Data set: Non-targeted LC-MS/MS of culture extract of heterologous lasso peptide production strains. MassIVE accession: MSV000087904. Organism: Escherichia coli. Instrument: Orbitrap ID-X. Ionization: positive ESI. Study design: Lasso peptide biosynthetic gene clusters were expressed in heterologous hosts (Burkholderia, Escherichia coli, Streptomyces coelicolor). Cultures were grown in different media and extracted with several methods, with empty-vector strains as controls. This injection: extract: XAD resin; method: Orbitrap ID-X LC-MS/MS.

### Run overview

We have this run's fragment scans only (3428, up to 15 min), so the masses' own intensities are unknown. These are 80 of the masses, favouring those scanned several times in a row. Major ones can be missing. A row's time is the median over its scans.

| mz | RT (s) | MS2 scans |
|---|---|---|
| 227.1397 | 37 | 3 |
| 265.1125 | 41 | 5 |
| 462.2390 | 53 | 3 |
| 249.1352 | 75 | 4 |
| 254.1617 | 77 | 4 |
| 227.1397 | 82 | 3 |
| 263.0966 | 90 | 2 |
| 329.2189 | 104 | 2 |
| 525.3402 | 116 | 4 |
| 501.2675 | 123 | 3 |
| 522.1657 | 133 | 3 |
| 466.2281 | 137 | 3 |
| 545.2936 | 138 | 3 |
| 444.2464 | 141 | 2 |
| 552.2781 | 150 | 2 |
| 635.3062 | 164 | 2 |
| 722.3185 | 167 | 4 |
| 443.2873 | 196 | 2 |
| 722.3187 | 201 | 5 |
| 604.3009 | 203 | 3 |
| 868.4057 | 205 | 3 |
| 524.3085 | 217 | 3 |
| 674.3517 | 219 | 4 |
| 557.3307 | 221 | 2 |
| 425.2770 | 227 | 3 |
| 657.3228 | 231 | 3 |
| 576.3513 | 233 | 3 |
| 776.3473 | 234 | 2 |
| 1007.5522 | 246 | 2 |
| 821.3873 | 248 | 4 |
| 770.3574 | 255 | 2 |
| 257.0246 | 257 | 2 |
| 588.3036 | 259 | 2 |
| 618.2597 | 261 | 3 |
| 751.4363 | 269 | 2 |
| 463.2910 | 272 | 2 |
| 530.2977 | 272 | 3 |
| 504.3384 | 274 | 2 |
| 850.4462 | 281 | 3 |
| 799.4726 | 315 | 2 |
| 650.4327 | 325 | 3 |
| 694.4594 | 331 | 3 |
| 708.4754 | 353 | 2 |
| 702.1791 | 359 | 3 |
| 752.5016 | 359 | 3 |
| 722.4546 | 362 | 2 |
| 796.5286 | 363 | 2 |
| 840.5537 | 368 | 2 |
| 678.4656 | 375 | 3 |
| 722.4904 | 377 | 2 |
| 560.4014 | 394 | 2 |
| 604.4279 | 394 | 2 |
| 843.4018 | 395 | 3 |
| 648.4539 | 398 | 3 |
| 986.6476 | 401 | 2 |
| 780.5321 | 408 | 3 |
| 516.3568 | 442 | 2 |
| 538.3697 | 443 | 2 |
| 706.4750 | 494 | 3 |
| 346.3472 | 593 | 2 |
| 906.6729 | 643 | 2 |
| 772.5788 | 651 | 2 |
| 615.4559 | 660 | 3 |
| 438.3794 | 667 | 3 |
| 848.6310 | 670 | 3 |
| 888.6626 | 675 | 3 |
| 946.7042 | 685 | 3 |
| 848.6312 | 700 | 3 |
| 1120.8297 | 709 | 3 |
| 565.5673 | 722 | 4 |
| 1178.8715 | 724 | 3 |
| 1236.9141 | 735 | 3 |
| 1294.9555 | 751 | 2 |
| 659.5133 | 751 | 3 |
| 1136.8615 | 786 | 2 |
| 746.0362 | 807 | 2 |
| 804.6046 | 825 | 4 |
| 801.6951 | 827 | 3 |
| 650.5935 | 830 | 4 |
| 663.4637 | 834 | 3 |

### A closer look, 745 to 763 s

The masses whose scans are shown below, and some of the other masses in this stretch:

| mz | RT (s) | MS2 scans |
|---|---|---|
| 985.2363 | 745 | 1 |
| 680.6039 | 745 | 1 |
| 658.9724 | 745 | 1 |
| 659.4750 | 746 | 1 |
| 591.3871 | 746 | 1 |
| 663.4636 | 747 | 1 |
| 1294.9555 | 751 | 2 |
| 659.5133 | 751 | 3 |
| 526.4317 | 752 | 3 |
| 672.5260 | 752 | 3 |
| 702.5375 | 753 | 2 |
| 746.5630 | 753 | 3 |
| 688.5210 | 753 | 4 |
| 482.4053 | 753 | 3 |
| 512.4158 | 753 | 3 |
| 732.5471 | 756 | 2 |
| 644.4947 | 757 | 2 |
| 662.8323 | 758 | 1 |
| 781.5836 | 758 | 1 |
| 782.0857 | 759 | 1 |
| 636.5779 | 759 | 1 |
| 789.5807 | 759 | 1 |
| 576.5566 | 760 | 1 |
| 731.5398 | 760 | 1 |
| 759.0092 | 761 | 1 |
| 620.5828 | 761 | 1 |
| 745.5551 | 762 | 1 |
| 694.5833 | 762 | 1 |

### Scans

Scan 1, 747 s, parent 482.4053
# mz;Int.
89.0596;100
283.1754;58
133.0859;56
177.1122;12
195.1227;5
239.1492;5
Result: Ion C25H56NO7+, likely [M+NH4]+ of C25H52O7; structure open. Likely class: Organooxygen compounds.
Peak assignments:
- 195.1227 C8H19O5+
- 239.1492 C10H23O6+
- 283.1754 C12H27O7+
Possible structures for C25H52O7 [M+NH4]+ (probability):
- CCCCCCCCCCCCCOCCOCCOCCOCCOCCOCCO: 27%
- CCCCCCCCCCCC(C)OCCOCCOCCOCCOCCOCCO (in silico): 8%
- other: 65%

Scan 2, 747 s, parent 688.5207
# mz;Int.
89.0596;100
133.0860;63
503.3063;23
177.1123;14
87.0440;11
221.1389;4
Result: Level 3: related to the [M+NH4]+ ion of Polidocanol, CCCCCCCCCCCCOCCOCCOCCOCCOCCOCCOCCOCCOCCO, with +C4H8O2 (+88.0524 Da). That gives C34H70O12 ([M+NH4]+). The scaffold is a hypothesis.
Peak assignments:
- 87.0440 C4H7O2+
- 89.0596 C4H9O2+
- 177.1123 C8H17O4+
- 221.1389 C10H21O5+
- 503.3063 C22H47O12+

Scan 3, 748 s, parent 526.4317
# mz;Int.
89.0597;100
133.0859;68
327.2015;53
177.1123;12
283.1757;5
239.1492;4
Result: Ion C27H60NO8+, likely [M+NH4]+ of C27H56O8; structure open. Likely class: Organooxygen compounds.
Peak assignments:
- 239.1492 C10H23O6+
- 283.1757 C12H27O7+
- 327.2015 C14H31O8+
Possible structures for C27H56O8 [M+NH4]+ (probability):
- CCCCCCCCCCCCCOCCOCCOCCOCCOCCOCCOCCO: 19%
- CCCCCCCCCCCC(C)OCCOCCOCCOCCOCCOCCOCCO (in silico): 10%
- other: 71%

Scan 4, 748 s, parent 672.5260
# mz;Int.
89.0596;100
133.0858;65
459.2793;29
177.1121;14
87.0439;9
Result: Ion C34H74NO11+, likely [M+NH4]+ of C34H70O11; structure open. Likely class: Organooxygen compounds.
Peak assignments:
- 87.0439 C4H7O2+
- 89.0596 C4H9O2+
- 177.1121 C8H17O4+
- 459.2793 C20H43O11+
Possible structures for C34H70O11 [M+NH4]+ (probability):
- CCCCCCCCCCCCCCOCCOCCOCCOCCOCCOCCOCCOCCOCCOCCO: 28%
- CCCCCCCCCCCCC(C)OCCOCCOCCOCCOCCOCCOCCOCCOCCOCCO (in silico): 5%
- other: 67%

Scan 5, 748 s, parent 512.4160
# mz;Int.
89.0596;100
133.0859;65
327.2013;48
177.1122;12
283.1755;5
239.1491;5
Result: Ion C26H58NO8+, likely [M+NH4]+ of C26H54O8; structure open. Likely class: Organooxygen compounds.
Peak assignments:
- 89.0596 C4H9O2+
- 177.1122 C8H17O4+
- 239.1491 C10H23O6+
- 283.1755 C12H27O7+
- 327.2013 C14H31O8+

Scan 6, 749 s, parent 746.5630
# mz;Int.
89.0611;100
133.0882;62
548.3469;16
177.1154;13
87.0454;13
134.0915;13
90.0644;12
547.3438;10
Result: Ion formula probably C37H80NO13+.

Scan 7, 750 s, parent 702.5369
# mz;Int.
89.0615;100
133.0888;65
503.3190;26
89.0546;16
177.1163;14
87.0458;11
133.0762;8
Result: Ion formula probably C35H76NO12+. Much of the strong signal is not assigned to this ion.

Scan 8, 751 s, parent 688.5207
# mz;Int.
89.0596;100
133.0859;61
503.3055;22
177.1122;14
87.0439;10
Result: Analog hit: Polidocanol | CCCCCCCCCCCCOCCOCCOCCOCCOCCOCCOCCOCCOCCO | [M+NH4]+ | delta +88.0524 | +C4H8O2. Likely C34H70O12, observed as [M+NH4]+. The link is tentative.
Peak assignments:
- 87.0439 C4H7O2+
- 89.0596 C4H9O2+
- 177.1122 C8H17O4+
- 503.3055 C22H47O12+

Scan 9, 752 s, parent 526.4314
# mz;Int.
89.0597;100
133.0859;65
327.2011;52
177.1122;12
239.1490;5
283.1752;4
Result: Ion C27H60NO8+, likely [M+NH4]+ of C27H56O8; structure open. Likely class: Organooxygen compounds.
Peak assignments:
- 239.1490 C10H23O6+
- 283.1752 C12H27O7+
- 327.2011 C14H31O8+
Possible structures for C27H56O8 [M+NH4]+ (probability):
- CCCCCCCCCCCCCOCCOCCOCCOCCOCCOCCOCCO: 19%
- CCCCCCCCCCCC(C)OCCOCCOCCOCCOCCOCCOCCO (in silico): 10%
- other: 71%

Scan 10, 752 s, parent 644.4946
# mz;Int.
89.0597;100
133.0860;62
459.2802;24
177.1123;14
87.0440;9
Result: Level 3: related to the [M+NH4]+ ion of Polidocanol, CCCCCCCCCCCCOCCOCCOCCOCCOCCOCCOCCOCCOCCO, with +C2H4O (+44.0262 Da). Formula C32H66O11, [M+NH4]+. The link is tentative.
Peak assignments:
- 87.0440 C4H7O2+
- 89.0597 C4H9O2+
- 177.1123 C8H17O4+
- 459.2802 C20H43O11+

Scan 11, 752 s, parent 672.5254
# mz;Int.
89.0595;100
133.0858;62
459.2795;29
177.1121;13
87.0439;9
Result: Ion C34H74NO11+, likely [M+NH4]+ of C34H70O11; structure open. Likely class: Organooxygen compounds.
Peak assignments:
- 87.0439 C4H7O2+
- 89.0595 C4H9O2+
- 177.1121 C8H17O4+
- 459.2795 C20H43O11+
Possible structures for C34H70O11 [M+NH4]+ (probability):
- CCCCCCCCCCCCCCOCCOCCOCCOCCOCCOCCOCCOCCOCCOCCO: 28%
- CCCCCCCCCCCCC(C)OCCOCCOCCOCCOCCOCCOCCOCCOCCOCCO (in silico): 5%
- other: 67%

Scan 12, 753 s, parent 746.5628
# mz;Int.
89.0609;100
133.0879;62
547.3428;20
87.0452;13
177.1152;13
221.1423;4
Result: Ion formula probably C37H80NO13+. This scan alone may not settle the call.

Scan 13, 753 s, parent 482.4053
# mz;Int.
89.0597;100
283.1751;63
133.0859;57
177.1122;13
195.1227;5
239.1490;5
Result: Ion C25H56NO7+, likely [M+NH4]+ of C25H52O7; structure open. Likely class: Organooxygen compounds.
Peak assignments:
- 195.1227 C8H19O5+
- 239.1490 C10H23O6+
- 283.1751 C12H27O7+
Possible structures for C25H52O7 [M+NH4]+ (probability):
- CCCCCCCCCCCCCOCCOCCOCCOCCOCCOCCO: 27%
- CCCCCCCCCCCC(C)OCCOCCOCCOCCOCCOCCO (in silico): 8%
- other: 65%

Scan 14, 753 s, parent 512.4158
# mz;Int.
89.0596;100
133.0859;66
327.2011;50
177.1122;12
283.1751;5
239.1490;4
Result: Ion C26H58NO8+, likely [M+NH4]+ of C26H54O8; structure open. Likely class: Organooxygen compounds.
Peak assignments:
- 89.0596 C4H9O2+
- 177.1122 C8H17O4+
- 239.1490 C10H23O6+
- 283.1751 C12H27O7+
- 327.2011 C14H31O8+

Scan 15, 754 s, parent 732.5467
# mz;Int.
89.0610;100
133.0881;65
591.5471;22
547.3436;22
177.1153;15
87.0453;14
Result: Ion formula probably C36H78NO13+. This scan alone may not settle the call.

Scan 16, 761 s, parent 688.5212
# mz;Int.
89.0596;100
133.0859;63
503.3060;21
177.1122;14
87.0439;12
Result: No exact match. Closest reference: Polidocanol, CCCCCCCCCCCCOCCOCCOCCOCCOCCOCCOCCOCCOCCO ([M+NH4]+ 600.4681), shifted by +88.0524 (+C4H8O2). That gives C34H70O12 ([M+NH4]+). The formula is firmer than the structure.
Peak assignments:
- 87.0439 C4H7O2+
- 89.0596 C4H9O2+
- 177.1122 C8H17O4+
- 503.3060 C22H47O12+

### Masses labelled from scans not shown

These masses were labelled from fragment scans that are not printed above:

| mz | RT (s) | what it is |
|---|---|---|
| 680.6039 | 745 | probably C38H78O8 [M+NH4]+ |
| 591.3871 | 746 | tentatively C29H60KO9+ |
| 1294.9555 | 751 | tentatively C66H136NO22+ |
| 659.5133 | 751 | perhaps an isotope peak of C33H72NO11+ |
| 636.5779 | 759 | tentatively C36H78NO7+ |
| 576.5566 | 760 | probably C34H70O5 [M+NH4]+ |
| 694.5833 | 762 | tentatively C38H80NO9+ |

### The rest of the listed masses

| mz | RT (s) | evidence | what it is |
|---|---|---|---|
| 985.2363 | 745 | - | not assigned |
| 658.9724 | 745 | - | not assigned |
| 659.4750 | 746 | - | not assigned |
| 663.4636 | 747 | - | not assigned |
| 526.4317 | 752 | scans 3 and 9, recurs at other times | probably C27H56O8 [M+NH4]+ (perhaps background, or a peak's tail) |
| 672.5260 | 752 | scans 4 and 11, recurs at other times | probably C34H70O11 [M+NH4]+ (perhaps background, or a peak's tail) |
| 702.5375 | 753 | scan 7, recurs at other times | tentatively C35H76NO12+ (the spectrum may be mixed) (perhaps background, or a peak's tail) |
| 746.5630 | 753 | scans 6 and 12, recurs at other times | tentatively C37H80NO13+ (perhaps background, or a peak's tail) |
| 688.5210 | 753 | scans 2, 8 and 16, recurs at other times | probably C34H70O12 [M+NH4]+ (perhaps background, or a peak's tail) |
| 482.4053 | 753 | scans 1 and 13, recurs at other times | probably C25H52O7 [M+NH4]+ (perhaps background, or a peak's tail) |
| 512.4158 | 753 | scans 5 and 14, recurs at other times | probably C26H54O8 [M+NH4]+ (perhaps background, or a peak's tail) |
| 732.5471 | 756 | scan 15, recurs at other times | tentatively C36H78NO13+ (perhaps background, or a peak's tail) |
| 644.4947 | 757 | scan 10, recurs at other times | probably C32H66O11 [M+NH4]+ (perhaps background, or a peak's tail) |
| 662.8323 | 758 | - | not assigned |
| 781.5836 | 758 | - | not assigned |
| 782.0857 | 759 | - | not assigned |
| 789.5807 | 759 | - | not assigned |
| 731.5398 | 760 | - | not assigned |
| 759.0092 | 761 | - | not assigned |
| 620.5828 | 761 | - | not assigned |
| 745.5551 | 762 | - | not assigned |